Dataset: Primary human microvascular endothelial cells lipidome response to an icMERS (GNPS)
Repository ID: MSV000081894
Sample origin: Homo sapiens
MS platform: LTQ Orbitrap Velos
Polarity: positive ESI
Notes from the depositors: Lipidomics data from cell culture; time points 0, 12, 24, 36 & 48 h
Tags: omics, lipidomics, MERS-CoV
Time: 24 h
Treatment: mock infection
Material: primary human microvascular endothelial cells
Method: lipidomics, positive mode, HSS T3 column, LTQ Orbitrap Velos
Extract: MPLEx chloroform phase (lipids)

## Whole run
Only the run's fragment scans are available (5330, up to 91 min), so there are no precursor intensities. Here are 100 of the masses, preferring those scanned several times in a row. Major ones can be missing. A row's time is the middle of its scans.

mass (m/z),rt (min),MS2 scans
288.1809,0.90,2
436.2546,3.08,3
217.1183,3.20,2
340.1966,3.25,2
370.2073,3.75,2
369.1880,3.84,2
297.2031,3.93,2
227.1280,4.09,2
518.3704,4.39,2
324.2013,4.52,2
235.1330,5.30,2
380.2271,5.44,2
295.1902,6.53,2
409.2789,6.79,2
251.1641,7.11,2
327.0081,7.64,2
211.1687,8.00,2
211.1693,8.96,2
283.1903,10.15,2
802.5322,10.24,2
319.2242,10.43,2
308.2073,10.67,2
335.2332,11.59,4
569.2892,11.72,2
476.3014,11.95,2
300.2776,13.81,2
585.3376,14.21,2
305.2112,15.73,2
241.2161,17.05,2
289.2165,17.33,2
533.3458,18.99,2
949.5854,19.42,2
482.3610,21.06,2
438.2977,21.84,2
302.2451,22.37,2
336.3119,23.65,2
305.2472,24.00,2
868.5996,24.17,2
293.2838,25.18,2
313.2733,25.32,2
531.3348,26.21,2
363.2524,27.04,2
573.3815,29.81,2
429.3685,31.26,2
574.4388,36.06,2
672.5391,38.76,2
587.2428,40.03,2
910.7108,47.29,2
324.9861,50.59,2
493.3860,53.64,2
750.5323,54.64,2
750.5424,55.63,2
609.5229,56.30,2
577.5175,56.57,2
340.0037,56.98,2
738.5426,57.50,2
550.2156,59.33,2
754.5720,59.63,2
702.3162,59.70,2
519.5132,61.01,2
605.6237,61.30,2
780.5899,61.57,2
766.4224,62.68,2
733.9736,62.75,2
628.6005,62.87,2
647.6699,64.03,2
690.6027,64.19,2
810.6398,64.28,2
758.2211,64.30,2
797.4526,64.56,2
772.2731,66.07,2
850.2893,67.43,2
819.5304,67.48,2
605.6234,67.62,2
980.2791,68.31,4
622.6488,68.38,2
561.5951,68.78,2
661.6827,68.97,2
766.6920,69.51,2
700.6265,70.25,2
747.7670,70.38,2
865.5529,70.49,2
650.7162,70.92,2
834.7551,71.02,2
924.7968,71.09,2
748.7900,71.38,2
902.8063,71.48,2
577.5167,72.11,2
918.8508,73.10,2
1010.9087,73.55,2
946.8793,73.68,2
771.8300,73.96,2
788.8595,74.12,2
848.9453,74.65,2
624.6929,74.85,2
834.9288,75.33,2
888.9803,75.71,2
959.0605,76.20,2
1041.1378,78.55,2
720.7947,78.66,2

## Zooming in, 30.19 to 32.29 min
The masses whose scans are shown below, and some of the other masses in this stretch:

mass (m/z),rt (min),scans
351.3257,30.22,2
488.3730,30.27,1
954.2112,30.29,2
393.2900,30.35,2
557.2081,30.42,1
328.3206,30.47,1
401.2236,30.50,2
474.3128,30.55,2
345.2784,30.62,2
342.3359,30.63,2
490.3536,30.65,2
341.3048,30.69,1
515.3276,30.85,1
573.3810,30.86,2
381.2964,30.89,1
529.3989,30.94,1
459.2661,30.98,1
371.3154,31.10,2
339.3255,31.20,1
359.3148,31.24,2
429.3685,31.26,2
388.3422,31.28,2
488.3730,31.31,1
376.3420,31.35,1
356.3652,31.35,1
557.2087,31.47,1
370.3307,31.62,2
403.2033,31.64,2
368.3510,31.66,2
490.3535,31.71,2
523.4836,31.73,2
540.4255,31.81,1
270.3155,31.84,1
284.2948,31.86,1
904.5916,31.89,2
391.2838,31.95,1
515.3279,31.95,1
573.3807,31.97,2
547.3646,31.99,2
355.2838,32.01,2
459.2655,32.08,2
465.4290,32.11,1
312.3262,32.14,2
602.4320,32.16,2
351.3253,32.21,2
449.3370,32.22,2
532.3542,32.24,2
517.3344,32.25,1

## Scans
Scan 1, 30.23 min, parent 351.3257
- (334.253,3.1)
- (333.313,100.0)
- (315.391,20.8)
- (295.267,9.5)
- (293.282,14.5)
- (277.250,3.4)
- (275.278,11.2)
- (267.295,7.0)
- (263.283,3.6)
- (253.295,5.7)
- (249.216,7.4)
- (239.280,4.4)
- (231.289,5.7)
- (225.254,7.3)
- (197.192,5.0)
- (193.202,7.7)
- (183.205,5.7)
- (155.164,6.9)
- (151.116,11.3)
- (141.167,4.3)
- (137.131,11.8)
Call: Ion formula C23H43O2+; adduct and structure open. A better scan would help confirm this.

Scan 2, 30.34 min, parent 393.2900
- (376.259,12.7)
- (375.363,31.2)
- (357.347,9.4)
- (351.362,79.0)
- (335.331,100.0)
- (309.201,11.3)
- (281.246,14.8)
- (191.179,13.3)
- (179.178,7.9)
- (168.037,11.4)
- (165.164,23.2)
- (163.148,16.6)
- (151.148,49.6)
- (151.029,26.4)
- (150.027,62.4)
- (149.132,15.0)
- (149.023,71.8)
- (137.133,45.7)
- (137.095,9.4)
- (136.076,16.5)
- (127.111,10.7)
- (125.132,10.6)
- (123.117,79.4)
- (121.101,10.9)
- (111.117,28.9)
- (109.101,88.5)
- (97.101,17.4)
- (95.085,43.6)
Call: Small ions: 165.164 C12H21+, 163.148 C12H19+, 151.148 C11H19+, 149.132 C11H17+, 137.133 C10H17+, 136.076 C8H10NO+, 125.132 C9H17+, 123.117 C9H15+, 121.101 C9H13+, 111.117 C8H15+, 109.101 C8H13+, 97.101 C7H13+, 95.085 C7H11+. No formula scored well. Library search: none.

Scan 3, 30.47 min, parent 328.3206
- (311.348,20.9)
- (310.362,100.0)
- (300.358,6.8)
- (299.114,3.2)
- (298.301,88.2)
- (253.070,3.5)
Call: Best ion formula, uncertain: C20H42NO2+. Much of the strong signal is not assigned to this ion.

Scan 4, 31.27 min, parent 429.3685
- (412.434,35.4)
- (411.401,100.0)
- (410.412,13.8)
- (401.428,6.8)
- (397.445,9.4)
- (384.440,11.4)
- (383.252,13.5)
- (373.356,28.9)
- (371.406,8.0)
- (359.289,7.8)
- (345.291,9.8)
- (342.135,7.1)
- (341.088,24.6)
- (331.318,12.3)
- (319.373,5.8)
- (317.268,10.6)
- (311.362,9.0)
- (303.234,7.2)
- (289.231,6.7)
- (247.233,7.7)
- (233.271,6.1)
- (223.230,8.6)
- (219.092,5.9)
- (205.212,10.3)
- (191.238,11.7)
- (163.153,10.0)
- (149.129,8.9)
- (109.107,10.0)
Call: Best ion formula, uncertain: C24H49N2O4+. Another ion of the same compound would help confirm this. Much of the strong signal is not assigned to this ion.

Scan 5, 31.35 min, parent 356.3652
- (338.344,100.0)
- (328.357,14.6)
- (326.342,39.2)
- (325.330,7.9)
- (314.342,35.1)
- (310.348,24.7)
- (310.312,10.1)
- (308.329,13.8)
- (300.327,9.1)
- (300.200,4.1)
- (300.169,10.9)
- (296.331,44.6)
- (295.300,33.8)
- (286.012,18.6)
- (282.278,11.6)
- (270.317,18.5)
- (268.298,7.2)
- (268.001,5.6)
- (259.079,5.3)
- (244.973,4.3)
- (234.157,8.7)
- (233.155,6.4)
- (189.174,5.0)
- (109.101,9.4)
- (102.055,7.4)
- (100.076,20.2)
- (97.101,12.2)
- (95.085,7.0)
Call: Small ions: 109.101 C8H13+, 102.055 C4H8NO2+, 100.076 C5H10NO+, 97.101 C7H13+, 95.085 C7H11+. No formula scored well. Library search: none.

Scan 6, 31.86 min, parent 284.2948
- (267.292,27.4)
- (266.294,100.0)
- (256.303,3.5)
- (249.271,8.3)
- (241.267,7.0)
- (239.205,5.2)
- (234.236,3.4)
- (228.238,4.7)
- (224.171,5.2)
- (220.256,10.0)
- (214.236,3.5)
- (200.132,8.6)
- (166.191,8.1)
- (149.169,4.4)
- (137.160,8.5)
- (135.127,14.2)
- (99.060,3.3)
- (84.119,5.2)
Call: Best ion formula, uncertain: C18H38NO+. Much of the strong signal is not assigned to this ion.

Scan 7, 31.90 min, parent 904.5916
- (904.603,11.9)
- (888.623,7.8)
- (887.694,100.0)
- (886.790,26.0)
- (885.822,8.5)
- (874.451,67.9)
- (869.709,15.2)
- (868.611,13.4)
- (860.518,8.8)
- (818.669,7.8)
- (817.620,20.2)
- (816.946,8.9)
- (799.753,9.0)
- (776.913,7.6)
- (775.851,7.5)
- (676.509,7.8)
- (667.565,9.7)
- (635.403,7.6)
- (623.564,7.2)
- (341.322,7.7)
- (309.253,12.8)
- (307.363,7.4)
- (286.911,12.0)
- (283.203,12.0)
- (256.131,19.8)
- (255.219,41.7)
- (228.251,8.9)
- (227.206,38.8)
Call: Best ion formula, uncertain: C47H87NO13P+. Much of the strong signal is not assigned to this ion.

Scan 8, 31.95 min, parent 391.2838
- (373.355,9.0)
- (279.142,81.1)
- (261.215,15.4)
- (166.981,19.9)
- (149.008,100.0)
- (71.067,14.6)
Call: Best ion formula, uncertain: C24H39O4+. A better scan would help confirm this. Much of the strong signal is not assigned to this ion.

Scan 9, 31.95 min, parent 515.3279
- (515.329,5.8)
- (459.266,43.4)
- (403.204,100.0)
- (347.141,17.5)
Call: Ion C31H48O4P+, likely [M+H]+ of C31H47O4P; structure open.
Annotated peaks:
  347.141: C19H24O4P+
  403.204: C23H32O4P+
  459.266: C27H40O4P+ loss of C4H8
  515.329: C31H48O4P+ (precursor)

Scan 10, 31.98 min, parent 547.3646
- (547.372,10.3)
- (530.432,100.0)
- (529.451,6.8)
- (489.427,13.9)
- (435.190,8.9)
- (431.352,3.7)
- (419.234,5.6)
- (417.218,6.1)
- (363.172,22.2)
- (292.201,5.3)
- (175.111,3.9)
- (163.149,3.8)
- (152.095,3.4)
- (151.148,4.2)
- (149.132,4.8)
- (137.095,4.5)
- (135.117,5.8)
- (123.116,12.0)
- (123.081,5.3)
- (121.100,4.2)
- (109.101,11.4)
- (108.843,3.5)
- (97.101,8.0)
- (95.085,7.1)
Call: Small ions: 135.117 C10H15+, 123.116 C9H15+, 123.081 C8H11O+, 109.101 C8H13+, 97.101 C7H13+, 95.085 C7H11+. No formula scored well. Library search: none.

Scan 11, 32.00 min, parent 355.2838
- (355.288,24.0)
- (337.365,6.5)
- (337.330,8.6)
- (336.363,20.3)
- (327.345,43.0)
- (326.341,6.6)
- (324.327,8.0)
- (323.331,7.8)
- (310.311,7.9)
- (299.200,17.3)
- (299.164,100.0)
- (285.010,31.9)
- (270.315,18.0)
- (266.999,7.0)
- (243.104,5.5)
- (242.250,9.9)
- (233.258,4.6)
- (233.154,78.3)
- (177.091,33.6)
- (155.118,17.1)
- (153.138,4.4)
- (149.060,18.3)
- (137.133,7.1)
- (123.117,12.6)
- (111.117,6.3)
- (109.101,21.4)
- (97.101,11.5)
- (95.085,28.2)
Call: Best ion formula, uncertain: C21H39O4+. The call may need more than this one scan.

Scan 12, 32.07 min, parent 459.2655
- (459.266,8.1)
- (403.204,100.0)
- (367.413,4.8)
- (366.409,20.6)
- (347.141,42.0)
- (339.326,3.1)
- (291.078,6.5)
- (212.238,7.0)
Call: Best ion formula, uncertain: C27H40O4P+.
Annotated peaks:
  291.078: C15H16O4P+
  347.141: C19H24O4P+
  403.204: C23H32O4P+ loss of C4H8
  459.266: C27H40O4P+ (precursor)

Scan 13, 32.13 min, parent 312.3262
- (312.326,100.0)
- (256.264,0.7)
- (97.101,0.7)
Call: Ion formula C20H42NO+; adduct and structure open. A better scan would help confirm this.
Annotated peaks:
  97.101: C7H13+
  256.264: C16H34NO+ loss of C4H8
  312.326: C20H42NO+ (precursor)
Candidates for C20H41NO [M+H]+, with the chance of each:
  Icosanamide, CCCCCCCCCCCCCCCCCCCC(N)=O, p=0.04
  20-aminoicos-11-en-1-ol, NCCCCCCCCC=CCCCCCCCCCCO, p=0.03
  none of these, p=0.93

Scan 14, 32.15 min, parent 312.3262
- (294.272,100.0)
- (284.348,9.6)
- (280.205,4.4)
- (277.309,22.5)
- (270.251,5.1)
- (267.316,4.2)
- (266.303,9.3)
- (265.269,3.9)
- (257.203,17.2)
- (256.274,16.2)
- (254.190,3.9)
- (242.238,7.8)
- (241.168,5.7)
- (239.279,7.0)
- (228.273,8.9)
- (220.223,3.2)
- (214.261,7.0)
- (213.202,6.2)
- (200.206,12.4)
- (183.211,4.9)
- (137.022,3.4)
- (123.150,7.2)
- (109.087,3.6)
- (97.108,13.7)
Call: Ion formula C20H42NO+; adduct and structure open. A better scan would help confirm this. Much of the strong signal is not assigned to this ion.

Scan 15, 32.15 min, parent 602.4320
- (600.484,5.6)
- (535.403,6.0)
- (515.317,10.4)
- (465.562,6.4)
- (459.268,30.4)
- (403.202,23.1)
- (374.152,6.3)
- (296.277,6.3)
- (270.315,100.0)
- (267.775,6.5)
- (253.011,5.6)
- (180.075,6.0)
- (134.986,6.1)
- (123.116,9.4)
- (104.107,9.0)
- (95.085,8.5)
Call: Small ions: 123.116 C9H15+, 104.107 C5H14NO+, 95.085 C7H11+. No formula scored well. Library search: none.

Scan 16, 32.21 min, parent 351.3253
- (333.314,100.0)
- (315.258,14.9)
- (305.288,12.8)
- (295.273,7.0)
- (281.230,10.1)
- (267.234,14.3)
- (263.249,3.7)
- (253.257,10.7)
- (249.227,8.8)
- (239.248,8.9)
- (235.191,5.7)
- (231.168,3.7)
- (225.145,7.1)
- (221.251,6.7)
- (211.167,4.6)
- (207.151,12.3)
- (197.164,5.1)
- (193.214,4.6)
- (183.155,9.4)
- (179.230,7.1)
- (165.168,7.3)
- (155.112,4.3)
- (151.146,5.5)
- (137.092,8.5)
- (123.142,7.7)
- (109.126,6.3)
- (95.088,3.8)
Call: Best ion formula, uncertain: C23H43O2+.

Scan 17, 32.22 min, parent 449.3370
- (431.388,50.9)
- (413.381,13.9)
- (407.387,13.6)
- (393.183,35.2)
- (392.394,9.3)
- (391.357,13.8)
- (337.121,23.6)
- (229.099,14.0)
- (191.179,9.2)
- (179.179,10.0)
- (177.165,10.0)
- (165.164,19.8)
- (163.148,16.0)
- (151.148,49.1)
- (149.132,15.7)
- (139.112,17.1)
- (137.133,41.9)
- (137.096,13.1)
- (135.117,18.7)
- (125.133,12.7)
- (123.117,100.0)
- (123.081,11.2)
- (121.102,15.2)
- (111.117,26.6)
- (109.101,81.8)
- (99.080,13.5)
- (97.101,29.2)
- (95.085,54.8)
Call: Small ions: 165.164 C12H21+, 163.148 C12H19+, 151.148 C11H19+, 139.112 C9H15O+, 137.133 C10H17+, 137.096 C9H13O+, 135.117 C10H15+, 125.133 C9H17+, 123.117 C9H15+, 123.081 C8H11O+, 121.102 C9H13+, 111.117 C8H15+, 109.101 C8H13+, 97.101 C7H13+, 95.085 C7H11+. Candidate ion formulas, none certain: C26H45N2O4+, score 0.46. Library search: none.

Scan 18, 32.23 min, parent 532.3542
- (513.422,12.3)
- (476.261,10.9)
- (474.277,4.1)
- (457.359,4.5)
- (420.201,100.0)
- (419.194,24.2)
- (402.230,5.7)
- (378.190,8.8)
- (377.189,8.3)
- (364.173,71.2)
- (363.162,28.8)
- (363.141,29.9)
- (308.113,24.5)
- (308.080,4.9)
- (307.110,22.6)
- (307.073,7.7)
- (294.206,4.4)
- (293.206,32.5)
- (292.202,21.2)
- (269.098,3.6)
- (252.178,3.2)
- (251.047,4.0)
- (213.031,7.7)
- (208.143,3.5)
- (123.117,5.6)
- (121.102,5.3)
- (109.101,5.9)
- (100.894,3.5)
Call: Small ions: 123.117 C9H15+, 121.102 C9H13+, 109.101 C8H13+. No formula scored well. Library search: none.

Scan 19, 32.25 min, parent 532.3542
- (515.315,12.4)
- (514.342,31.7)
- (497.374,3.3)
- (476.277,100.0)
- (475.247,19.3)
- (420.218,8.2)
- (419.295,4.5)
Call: Best ion formula, uncertain: C31H51NO4P+. Another ion of the same compound would help confirm this. Much of the strong signal is not assigned to this ion.

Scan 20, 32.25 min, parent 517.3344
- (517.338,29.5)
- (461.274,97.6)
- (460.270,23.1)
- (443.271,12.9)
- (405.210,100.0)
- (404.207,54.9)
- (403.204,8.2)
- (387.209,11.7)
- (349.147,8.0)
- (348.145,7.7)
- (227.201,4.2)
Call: Best ion formula, uncertain: C31H48O4P+. What was isolated is the M+2 isotope of that ion.

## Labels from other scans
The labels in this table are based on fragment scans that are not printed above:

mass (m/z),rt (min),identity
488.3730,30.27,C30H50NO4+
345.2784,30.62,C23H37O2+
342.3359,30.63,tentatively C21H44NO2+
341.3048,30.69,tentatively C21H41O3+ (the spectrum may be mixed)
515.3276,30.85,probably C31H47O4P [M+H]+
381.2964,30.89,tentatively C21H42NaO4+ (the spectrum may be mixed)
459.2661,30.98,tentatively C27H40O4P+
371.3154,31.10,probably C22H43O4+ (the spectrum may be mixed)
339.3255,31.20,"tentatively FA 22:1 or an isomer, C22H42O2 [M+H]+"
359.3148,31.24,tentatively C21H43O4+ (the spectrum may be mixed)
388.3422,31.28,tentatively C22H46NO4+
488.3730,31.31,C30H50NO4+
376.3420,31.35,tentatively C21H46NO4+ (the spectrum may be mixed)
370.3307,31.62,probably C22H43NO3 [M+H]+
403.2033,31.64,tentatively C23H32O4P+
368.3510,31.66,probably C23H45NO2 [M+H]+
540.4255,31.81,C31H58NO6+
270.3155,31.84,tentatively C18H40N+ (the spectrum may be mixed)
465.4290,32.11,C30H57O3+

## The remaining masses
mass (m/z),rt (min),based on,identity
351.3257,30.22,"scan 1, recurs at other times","probably C23H43O2+ (perhaps background, or a peak's tail)"
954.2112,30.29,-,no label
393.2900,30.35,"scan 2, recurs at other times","no label (perhaps background, or a peak's tail)"
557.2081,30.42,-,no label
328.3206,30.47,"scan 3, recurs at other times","tentatively C20H42NO2+ (the spectrum may be mixed) (perhaps background, or a peak's tail)"
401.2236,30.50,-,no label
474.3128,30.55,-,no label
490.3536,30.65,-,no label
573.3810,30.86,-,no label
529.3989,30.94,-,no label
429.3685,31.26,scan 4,tentatively C24H49N2O4+ (the spectrum may be mixed)
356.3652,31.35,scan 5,no label
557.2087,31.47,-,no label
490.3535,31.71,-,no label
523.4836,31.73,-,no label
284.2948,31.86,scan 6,tentatively C18H38NO+ (the spectrum may be mixed)
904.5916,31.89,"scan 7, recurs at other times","tentatively C47H87NO13P+ (the spectrum may be mixed) (perhaps background, or a peak's tail)"
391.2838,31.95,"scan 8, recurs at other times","tentatively C24H39O4+ (the spectrum may be mixed) (perhaps background, or a peak's tail)"
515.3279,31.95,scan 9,probably C31H47O4P [M+H]+
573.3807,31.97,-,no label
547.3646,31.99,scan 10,no label
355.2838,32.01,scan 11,tentatively C21H39O4+
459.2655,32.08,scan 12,tentatively C27H40O4P+
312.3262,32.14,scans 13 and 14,probably C20H42NO+
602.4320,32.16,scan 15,no label
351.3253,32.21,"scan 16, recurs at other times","tentatively C23H43O2+ (perhaps background, or a peak's tail)"
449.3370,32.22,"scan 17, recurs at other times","no label (perhaps background, or a peak's tail)"
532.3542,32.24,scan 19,tentatively C31H51NO4P+ (the spectrum may be mixed)
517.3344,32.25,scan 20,perhaps an isotope peak of C31H48O4P+